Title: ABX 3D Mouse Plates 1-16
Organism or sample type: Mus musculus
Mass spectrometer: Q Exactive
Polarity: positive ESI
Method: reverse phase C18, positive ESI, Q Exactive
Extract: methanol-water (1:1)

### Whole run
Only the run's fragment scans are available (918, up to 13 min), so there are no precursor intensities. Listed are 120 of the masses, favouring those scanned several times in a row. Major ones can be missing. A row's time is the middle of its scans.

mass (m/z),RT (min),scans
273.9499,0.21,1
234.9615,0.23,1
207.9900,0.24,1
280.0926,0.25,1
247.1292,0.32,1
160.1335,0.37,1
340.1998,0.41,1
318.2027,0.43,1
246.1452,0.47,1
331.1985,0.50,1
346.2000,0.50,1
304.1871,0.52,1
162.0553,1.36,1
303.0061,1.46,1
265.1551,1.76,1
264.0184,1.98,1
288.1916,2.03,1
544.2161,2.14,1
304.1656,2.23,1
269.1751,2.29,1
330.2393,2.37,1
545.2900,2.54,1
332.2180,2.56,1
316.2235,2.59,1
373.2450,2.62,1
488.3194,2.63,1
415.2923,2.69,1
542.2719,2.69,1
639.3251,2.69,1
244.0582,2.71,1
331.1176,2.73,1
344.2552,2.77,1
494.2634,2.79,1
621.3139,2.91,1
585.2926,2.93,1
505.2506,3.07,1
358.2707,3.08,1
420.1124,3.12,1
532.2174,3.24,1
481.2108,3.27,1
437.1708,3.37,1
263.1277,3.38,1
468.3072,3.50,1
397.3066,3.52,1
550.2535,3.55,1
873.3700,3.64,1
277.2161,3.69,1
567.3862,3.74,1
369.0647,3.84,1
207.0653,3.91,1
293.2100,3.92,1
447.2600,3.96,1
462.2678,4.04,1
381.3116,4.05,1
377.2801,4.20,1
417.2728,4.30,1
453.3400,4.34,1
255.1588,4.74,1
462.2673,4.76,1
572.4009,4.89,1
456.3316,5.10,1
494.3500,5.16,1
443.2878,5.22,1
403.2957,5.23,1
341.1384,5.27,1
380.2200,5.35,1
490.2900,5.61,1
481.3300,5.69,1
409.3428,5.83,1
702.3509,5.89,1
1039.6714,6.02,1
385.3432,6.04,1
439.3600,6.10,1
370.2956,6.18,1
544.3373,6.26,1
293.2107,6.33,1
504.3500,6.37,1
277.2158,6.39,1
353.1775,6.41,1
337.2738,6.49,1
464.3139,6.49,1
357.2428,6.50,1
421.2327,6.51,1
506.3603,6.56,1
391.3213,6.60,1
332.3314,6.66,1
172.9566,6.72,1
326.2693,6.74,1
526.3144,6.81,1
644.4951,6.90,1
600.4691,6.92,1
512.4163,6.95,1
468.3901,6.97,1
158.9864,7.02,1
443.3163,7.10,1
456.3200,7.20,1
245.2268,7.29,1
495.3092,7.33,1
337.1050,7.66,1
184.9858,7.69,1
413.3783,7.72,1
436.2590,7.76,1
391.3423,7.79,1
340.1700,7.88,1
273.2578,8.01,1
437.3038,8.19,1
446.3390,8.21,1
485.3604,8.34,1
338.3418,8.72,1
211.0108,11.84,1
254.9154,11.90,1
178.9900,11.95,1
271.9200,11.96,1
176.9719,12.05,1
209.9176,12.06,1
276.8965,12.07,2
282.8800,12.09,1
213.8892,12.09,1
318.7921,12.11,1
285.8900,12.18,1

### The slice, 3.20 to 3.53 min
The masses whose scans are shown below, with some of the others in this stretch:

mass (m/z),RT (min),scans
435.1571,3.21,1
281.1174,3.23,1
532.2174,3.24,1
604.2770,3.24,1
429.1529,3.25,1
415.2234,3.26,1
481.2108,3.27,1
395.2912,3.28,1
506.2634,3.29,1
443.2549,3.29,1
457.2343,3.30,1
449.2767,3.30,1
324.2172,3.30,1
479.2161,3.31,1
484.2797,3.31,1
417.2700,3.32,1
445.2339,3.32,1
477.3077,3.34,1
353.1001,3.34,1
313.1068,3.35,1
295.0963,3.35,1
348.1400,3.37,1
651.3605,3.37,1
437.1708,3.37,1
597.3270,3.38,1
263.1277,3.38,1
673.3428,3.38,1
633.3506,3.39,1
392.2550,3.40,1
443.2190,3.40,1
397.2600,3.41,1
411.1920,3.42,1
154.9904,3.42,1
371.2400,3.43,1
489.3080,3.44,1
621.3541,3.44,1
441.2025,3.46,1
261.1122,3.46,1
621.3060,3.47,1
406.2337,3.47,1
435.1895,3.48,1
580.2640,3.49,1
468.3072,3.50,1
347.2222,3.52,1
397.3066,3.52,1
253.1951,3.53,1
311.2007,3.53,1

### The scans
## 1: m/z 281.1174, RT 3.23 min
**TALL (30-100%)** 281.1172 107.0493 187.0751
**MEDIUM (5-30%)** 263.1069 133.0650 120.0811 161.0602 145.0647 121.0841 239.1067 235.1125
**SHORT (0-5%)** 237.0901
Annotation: Formula only (level 4): ion C18H17O3+; adduct uncertain.
Assigned peaks: 107.0493 C7H7O+ loss of C11H10O2; 133.0650 C9H9O+ loss of C9H8O2; 145.0647 C10H9O+ loss of C8H8O2; 161.0602 C10H9O2+ loss of C8H8O; 187.0751 C12H11O2+ loss of C6H6O; 235.1125 C17H15O+ loss of CH2O2; 239.1067 C16H15O2+ loss of C2H2O; 263.1069 C18H15O2+ loss of H2O; 281.1172 C18H17O3+ (precursor)

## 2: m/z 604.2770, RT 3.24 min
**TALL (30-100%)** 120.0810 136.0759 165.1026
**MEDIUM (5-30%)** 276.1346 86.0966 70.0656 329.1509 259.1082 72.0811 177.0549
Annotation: Likely formula C32H37N5O7 ([M+H]+, ion C32H38N5O7+). Class: Polypeptides.
Assigned peaks: 70.0656 C4H8N+; 72.0811 C4H10N+; 86.0966 C5H12N+; 120.0810 C8H10N+; 136.0759 C8H10NO+; 165.1026 C9H13N2O+; 177.0549 C10H9O3+; 259.1082 C14H15N2O3+; 276.1346 C14H18N3O3+; 329.1509 C18H21N2O4+
Possible structures for C32H37N5O7 [M+H]+ (probability): NC(=O)CCC(NC(=O)C(N)Cc1ccccc1)C(=O)NC(Cc1ccc(O)cc1)C(=O)NC(Cc1ccccc1)C(=O)O (in silico): 0.22; none of these: 0.78

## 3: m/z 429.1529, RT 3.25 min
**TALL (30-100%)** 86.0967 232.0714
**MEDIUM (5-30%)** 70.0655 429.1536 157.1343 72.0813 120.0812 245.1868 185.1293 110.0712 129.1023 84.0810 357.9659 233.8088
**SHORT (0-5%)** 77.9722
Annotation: Fragments with one fitting formula: 157.1343 C8H17N2O+, 120.0812 C8H10N+, 110.0712 C5H8N3+, 86.0967 C5H12N+, 84.0810 C5H10N+, 72.0813 C4H10N+, 70.0655 C4H8N+. Possible markers: 86.0967 (leucine or isoleucine immonium), 70.0655 (proline immonium).

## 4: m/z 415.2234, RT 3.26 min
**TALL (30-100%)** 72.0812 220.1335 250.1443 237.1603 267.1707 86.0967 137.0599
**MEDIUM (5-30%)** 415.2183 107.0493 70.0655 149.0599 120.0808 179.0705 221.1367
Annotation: Likely formula C23H30N2O5 ([M+H]+, ion C23H31N2O5+). Class: Phenols.
Assigned peaks: 70.0655 C4H8N+; 72.0812 C4H10N+; 86.0967 C5H12N+; 107.0493 C7H7O+; 120.0808 C8H10N+; 137.0599 C8H9O2+; 149.0599 C9H9O2+; 179.0705 C10H11O3+; 220.1335 C13H18NO2+ loss of C10H13NO3; 237.1603 C13H21N2O2+ loss of C10H10O3; 250.1443 C14H20NO3+ loss of C9H11NO2; 267.1707 C14H23N2O3+ loss of C9H8O2
Possible structures for C23H30N2O5 [M+H]+ (probability): COc1cc(CCC(=O)NCCCCNC(=O)CCc2ccc(O)cc2)ccc1O (in silico): 0.21; none of these: 0.79

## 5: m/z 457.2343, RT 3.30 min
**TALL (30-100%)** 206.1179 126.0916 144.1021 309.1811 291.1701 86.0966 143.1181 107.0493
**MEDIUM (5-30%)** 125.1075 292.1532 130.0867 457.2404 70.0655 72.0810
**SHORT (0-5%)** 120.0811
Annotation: Best ion formula, uncertain: C25H33N2O6+.
Assigned peaks: 70.0655 C4H8N+; 72.0810 C4H10N+; 86.0966 C5H12N+; 107.0493 C7H7O+; 120.0811 C8H10N+; 125.1075 C7H13N2+; 126.0916 C7H12NO+; 130.0867 C6H12NO2+; 143.1181 C7H15N2O+; 144.1021 C7H14NO2+; 206.1179 C12H16NO2+; 291.1701 C16H23N2O3+ loss of C9H10O3; 309.1811 C16H25N2O4+ loss of C9H8O2
Possible structures for C25H32N2O6 [M+H]+ (probability): O=C(O)CCCN(CCCNC(=O)CCc1ccc(O)cc1)C(=O)CCc1ccc(O)cc1 (in silico): 0.12; none of these: 0.88

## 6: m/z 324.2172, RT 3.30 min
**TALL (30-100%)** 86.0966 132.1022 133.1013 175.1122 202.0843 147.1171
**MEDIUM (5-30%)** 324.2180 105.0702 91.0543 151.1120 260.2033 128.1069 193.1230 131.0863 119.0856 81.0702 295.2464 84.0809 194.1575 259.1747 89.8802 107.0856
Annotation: [M+H]+ of C18H29NO4; probably JA-L-Ile, CCC=CCC1C(=O)CCC1CC(=O)NC(C(=O)O)C(C)CC or a near isomer. Class: Carboxylic acids and derivatives.
Assigned peaks: 81.0702 C6H9+; 84.0809 C5H10N+; 86.0966 C5H12N+; 91.0543 C7H7+; 105.0702 C8H9+; 107.0856 C8H11+; 119.0856 C9H11+; 128.1069 C7H14NO+ loss of C11H16O3; 131.0863 C10H11+ loss of C8H19NO4; 132.1022 C6H14NO2+ loss of C12H16O2; 133.1013 C10H13+ loss of C8H17NO4; 147.1171 C11H15+ loss of C7H15NO4; 151.1120 C10H15O+ loss of C8H15NO3; 175.1122 C12H15O+ loss of C6H15NO3; 193.1230 C12H17O2+ loss of C6H13NO2; 324.2180 C18H30NO4+ (precursor)

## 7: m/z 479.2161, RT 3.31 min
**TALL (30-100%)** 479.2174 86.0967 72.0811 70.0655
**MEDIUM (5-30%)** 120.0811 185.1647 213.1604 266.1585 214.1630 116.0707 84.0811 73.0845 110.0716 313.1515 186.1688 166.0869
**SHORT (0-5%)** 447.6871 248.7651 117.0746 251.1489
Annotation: Fragments with one fitting formula: 120.0811 C8H10N+, 116.0707 C5H10NO2+, 110.0716 C5H8N3+, 86.0967 C5H12N+, 84.0811 C5H10N+, 72.0811 C4H10N+, 70.0655 C4H8N+. Possible markers: 120.0811 (phenylalanine immonium), 86.0967 (leucine or isoleucine immonium), 70.0655 (proline immonium).

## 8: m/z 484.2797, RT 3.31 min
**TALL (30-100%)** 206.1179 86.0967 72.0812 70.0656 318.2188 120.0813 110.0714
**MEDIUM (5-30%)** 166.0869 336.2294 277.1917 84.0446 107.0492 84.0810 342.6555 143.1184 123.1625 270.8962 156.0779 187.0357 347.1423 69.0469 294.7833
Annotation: Tentatively CC(=O)NCCCCN(CCCNC(=O)CCc1ccc(O)cc1)C(=O)CCc1ccc(O)cc1 (C27H37N3O5, [M+H]+). This scan alone may not settle the call.
Assigned peaks: 70.0656 C4H8N+; 72.0812 C4H10N+; 84.0446 C4H6NO+; 84.0810 C5H10N+; 86.0967 C5H12N+; 107.0492 C7H7O+; 110.0714 C5H8N3+; 120.0813 C8H10N+; 143.1184 C7H15N2O+; 156.0779 C6H10N3O2+; 166.0869 C9H12NO2+; 187.0357 C6H7N2O5+; 206.1179 C12H16NO2+; 277.1917 C16H25N2O2+; 318.2188 C18H28N3O2+ loss of C9H10O3; 336.2294 C18H30N3O3+ loss of C9H8O2
Possible structures for C27H37N3O5 [M+H]+ (probability): CC(=O)NCCCCN(CCCNC(=O)CCc1ccc(O)cc1)C(=O)CCc1ccc(O)cc1: 0.56; none of these: 0.44

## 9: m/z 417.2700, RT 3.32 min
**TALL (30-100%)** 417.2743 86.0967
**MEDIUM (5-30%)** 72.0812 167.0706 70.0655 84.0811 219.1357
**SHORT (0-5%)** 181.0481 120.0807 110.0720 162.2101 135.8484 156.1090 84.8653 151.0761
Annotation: Fragments with one fitting formula: 151.0761 C9H11O2+, 120.0807 C8H10N+, 86.0967 C5H12N+, 84.0811 C5H10N+, 72.0812 C4H10N+, 70.0655 C4H8N+. Possible markers: 86.0967 (leucine or isoleucine immonium), 84.0811 (lysine or pipecolate immonium), 70.0655 (proline immonium).

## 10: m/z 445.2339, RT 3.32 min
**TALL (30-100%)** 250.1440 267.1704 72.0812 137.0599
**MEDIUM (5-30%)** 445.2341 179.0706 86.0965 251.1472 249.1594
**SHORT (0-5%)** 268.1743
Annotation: Tentatively JBIR-94, COc1cc(CCC(=O)NCCCCNC(=O)CCc2ccc(O)c(OC)c2)ccc1O (C24H32N2O6, [M+H]+).
Assigned peaks: 72.0812 C4H10N+; 86.0965 C5H12N+; 137.0599 C8H9O2+; 179.0706 C10H11O3+; 249.1594 C14H21N2O2+ loss of C10H12O4; 250.1440 C14H20NO3+ loss of C10H13NO3; 267.1704 C14H23N2O3+ loss of C10H10O3; 445.2341 C24H33N2O6+ (precursor)
Possible structures for C24H32N2O6 [M+H]+ (probability): JBIR-94, COc1cc(CCC(=O)NCCCCNC(=O)CCc2ccc(O)c(OC)c2)ccc1O: 0.70; none of these: 0.30

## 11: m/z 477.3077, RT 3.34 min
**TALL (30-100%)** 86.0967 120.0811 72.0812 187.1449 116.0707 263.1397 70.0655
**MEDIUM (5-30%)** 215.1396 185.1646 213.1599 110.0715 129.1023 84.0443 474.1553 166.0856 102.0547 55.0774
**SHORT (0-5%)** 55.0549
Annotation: Likely formula C25H40N4O5 ([M+H]+, ion C25H41N4O5+). Class: Polypeptides.
Assigned peaks: 55.0549 C4H7+; 70.0655 C4H8N+; 72.0812 C4H10N+; 84.0443 C4H6NO+; 86.0967 C5H12N+; 102.0547 C4H8NO2+; 110.0715 C5H8N3+; 116.0707 C5H10NO2+; 120.0811 C8H10N+; 129.1023 C6H13N2O+; 185.1646 C10H21N2O+; 187.1449 C9H19N2O2+; 213.1599 C11H21N2O2+; 215.1396 C10H19N2O3+; 263.1397 C14H19N2O3+

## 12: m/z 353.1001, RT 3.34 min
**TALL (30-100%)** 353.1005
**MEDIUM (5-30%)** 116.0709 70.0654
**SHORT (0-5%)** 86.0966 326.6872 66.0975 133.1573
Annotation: Fragments with one fitting formula: 116.0709 C5H10NO2+, 86.0966 C5H12N+, 70.0654 C4H8N+. Possible markers: 86.0966 (leucine or isoleucine immonium), 70.0654 (proline immonium).

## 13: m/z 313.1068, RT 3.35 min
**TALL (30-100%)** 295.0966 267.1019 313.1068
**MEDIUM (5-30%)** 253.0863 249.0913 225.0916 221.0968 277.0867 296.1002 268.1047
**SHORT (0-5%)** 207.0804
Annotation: Likely formula C18H16O5 ([M+H]+, ion C18H17O5+).
Assigned peaks: 207.0804 C15H11O+ loss of C3H6O4; 221.0968 C16H13O+ loss of C2H4O4; 225.0916 C15H13O2+ loss of C3H4O3; 249.0913 C17H13O2+ loss of CH2O2 + H2O; 253.0863 C16H13O3+ loss of C2H4O2; 267.1019 C17H15O3+ loss of CH2O2; 277.0867 C18H13O3+ loss of 2 H2O; 295.0966 C18H15O4+ loss of H2O; 313.1068 C18H17O5+ (precursor)

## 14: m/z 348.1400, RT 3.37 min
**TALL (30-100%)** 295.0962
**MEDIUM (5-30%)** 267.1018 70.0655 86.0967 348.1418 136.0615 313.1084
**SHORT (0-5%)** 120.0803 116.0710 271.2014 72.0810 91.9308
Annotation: Fragments with one fitting formula: 86.0967 C5H12N+, 70.0655 C4H8N+.

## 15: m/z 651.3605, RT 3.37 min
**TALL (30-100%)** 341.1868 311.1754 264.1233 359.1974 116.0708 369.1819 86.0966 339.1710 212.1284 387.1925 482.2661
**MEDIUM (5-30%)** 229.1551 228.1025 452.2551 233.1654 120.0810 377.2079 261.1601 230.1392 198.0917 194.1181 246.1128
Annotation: Best ion formula, uncertain: C32H51N4O10+.
Assigned peaks: 86.0966 C5H12N+; 116.0708 C5H10NO2+; 120.0810 C8H10N+; 194.1181 C11H16NO2+; 198.0917 C13H12NO+; 212.1284 C11H18NO3+; 228.1025 C14H14NO2+; 229.1551 C11H21N2O3+; 230.1392 C11H20NO4+; 233.1654 C14H21N2O+; 246.1128 C14H16NO3+; 261.1601 C15H21N2O2+; 264.1233 C14H18NO4+; 311.1754 C19H23N2O2+; 339.1710 C20H23N2O3+; 341.1868 C20H25N2O3+; 359.1974 C20H27N2O4+; 369.1819 C21H25N2O4+; 377.2079 C20H29N2O5+; 387.1925 C21H27N2O5+; 452.2551 C28H36O5+•; 482.2661 C29H38O6+•

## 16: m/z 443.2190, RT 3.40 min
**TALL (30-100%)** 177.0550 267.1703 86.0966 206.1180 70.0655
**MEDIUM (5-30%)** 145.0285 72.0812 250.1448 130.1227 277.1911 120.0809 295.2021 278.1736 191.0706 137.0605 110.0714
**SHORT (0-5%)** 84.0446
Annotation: The ion is C24H31N2O6+. Class: Cinnamic acids and derivatives.
Assigned peaks: 70.0655 C4H8N+; 72.0812 C4H10N+; 84.0446 C4H6NO+; 86.0966 C5H12N+; 120.0809 C8H10N+; 130.1227 C7H16NO+; 137.0605 C8H9O2+; 145.0285 C9H5O2+; 177.0550 C10H9O3+; 191.0706 C11H11O3+; 206.1180 C12H16NO2+; 250.1448 C14H20NO3+ loss of C10H11NO3; 267.1703 C14H23N2O3+ loss of C10H8O3; 277.1911 C16H25N2O2+ loss of C8H6O4; 295.2021 C16H27N2O3+ loss of C8H4O3

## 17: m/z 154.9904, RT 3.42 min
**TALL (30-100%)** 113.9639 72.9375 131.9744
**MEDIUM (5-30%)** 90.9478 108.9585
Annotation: Reads as inorganic or metal-containing ion.

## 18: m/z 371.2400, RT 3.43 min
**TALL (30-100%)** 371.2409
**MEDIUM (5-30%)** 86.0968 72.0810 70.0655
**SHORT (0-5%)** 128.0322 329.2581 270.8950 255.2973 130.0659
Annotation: Fragments with one fitting formula: 130.0659 C9H8N+, 86.0968 C5H12N+, 72.0810 C4H10N+, 70.0655 C4H8N+. Possible markers: 130.0659 (indole methylene), 86.0968 (leucine or isoleucine immonium), 70.0655 (proline immonium).

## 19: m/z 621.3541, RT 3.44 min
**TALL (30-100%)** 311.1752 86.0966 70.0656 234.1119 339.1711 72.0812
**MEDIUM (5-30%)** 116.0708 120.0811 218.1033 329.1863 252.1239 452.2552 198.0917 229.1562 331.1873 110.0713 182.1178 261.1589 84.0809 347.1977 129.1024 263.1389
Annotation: Fragments with one fitting formula: 129.1024 C6H13N2O+, 120.0811 C8H10N+, 116.0708 C5H10NO2+, 110.0713 C5H8N3+, 86.0966 C5H12N+, 84.0809 C5H10N+, 72.0812 C4H10N+, 70.0656 C4H8N+. Possible markers: 120.0811 (phenylalanine immonium), 86.0966 (leucine or isoleucine immonium), 70.0656 (proline immonium). Formula candidates: C36H49N2O7+, score 0.11.

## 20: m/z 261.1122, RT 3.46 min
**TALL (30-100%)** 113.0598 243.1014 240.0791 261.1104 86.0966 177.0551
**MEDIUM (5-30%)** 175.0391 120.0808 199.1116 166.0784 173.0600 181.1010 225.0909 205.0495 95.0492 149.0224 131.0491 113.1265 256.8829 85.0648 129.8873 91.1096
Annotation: Losses from the precursor: H2O to 243.1014. Fragments with one fitting formula: 120.0808 C8H10N+, 113.0598 C6H9O2+, 95.0492 C6H7O+, 86.0966 C5H12N+. Possible markers: 120.0808 (phenylalanine immonium), 86.0966 (leucine or isoleucine immonium).

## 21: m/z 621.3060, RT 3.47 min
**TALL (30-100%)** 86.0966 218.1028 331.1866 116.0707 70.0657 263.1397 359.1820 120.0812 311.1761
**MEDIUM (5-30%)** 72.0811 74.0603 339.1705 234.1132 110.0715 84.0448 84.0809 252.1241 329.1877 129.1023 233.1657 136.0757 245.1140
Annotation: Fragments with one fitting formula: 120.0812 C8H10N+, 116.0707 C5H10NO2+, 110.0715 C5H8N3+, 86.0966 C5H12N+, 84.0809 C5H10N+, 84.0448 C4H6NO+, 74.0603 C3H8NO+, 72.0811 C4H10N+, 70.0657 C4H8N+. Possible markers: 120.0812 (phenylalanine immonium), 86.0966 (leucine or isoleucine immonium), 70.0657 (proline immonium).

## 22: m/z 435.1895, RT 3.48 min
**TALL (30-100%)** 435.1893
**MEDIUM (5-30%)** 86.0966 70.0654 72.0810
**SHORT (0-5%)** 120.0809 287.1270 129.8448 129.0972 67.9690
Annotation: Fragments with one fitting formula: 120.0809 C8H10N+, 86.0966 C5H12N+, 72.0810 C4H10N+, 70.0654 C4H8N+. Possible markers: 120.0809 (phenylalanine immonium), 86.0966 (leucine or isoleucine immonium), 70.0654 (proline immonium).

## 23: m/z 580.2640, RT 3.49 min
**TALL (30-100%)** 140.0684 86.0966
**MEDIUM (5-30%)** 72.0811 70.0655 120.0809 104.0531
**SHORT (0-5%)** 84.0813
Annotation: Fragments with one fitting formula: 120.0809 C8H10N+, 86.0966 C5H12N+, 72.0811 C4H10N+, 70.0655 C4H8N+. Possible markers: 86.0966 (leucine or isoleucine immonium), 70.0655 (proline immonium).

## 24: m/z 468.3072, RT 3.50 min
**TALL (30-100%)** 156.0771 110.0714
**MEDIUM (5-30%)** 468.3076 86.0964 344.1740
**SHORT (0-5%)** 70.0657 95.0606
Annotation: Likely formula C24H41N3O6 ([M+H]+, ion C24H42N3O6+). Class: Carboxylic acids and derivatives.
Assigned peaks: 70.0657 C4H8N+; 86.0964 C5H12N+; 95.0606 C5H7N2+; 110.0714 C5H8N3+; 156.0771 C6H10N3O2+; 468.3076 C24H42N3O6+ (precursor)

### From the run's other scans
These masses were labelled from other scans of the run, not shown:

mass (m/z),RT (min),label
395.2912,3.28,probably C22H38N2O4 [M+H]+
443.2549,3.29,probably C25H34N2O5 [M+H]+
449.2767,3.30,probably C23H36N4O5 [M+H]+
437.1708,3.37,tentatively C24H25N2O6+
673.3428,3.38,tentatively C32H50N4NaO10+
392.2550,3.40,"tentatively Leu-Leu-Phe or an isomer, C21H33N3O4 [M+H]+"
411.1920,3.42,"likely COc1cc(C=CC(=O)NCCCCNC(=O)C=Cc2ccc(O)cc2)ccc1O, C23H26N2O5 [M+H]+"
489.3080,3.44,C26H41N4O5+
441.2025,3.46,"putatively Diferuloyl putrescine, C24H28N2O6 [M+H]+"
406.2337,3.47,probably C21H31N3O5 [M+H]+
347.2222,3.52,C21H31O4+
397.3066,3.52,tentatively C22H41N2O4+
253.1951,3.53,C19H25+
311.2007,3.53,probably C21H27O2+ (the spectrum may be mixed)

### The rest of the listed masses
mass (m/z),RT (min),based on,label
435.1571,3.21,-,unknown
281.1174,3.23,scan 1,C18H17O3+
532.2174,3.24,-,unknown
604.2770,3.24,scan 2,probably C32H37N5O7 [M+H]+
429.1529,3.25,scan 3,unknown
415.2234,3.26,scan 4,probably C23H30N2O5 [M+H]+
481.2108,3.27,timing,probably [M+K]+ of the molecule that gives 443.2549 (C25H34N2O5)
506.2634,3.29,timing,probably [M+Na]+ of the molecule that gives 484.2797 (C27H37N3O5)
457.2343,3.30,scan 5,tentatively C25H33N2O6+
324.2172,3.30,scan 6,"likely JA-L-Ile or an isomer, C18H29NO4 [M+H]+"
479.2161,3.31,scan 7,unknown
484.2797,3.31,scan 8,"tentatively CC(=O)NCCCCN(CCCNC(=O)CCc1ccc(O)cc1)C(=O)CCc1ccc(O)cc1, C27H37N3O5 [M+H]+"
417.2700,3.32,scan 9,unknown
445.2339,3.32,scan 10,"tentatively JBIR-94, C24H32N2O6 [M+H]+"
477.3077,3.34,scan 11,probably C25H40N4O5 [M+H]+
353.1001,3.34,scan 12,unknown
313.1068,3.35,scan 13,probably C18H16O5 [M+H]+
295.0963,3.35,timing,probably [M+H-H2O]+ of the molecule that gives 313.1068 (C18H16O5)
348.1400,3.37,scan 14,unknown
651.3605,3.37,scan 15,tentatively C32H51N4O10+
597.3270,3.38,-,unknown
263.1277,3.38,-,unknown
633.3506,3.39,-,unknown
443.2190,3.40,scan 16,C24H31N2O6+
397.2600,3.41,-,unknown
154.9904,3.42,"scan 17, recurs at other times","probably an inorganic or metal-containing ion (perhaps background, or a peak's tail)"
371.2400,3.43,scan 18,unknown
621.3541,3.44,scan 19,unknown
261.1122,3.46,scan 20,unknown
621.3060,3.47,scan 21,unknown
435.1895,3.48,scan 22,unknown
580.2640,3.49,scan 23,unknown
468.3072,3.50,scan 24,probably C24H41N3O6 [M+H]+

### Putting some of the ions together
- At 3.29 min, 2 masses probably come from one molecule, C25H34N2O5: 443.2549 [M+H]+ and 481.2108 [M+K]+.
- At 3.31 min, 2 masses probably come from one molecule, tentatively CC(=O)NCCCCN(CCCNC(=O)CCc1ccc(O)cc1)C(=O)CCc1ccc(O)cc1 (C27H37N3O5): 484.2797 [M+H]+ and 506.2634 [M+Na]+.
- At 3.35 min, 2 masses probably come from one molecule, C18H16O5: 313.1068 [M+H]+ and 295.0963 [M+H-H2O]+.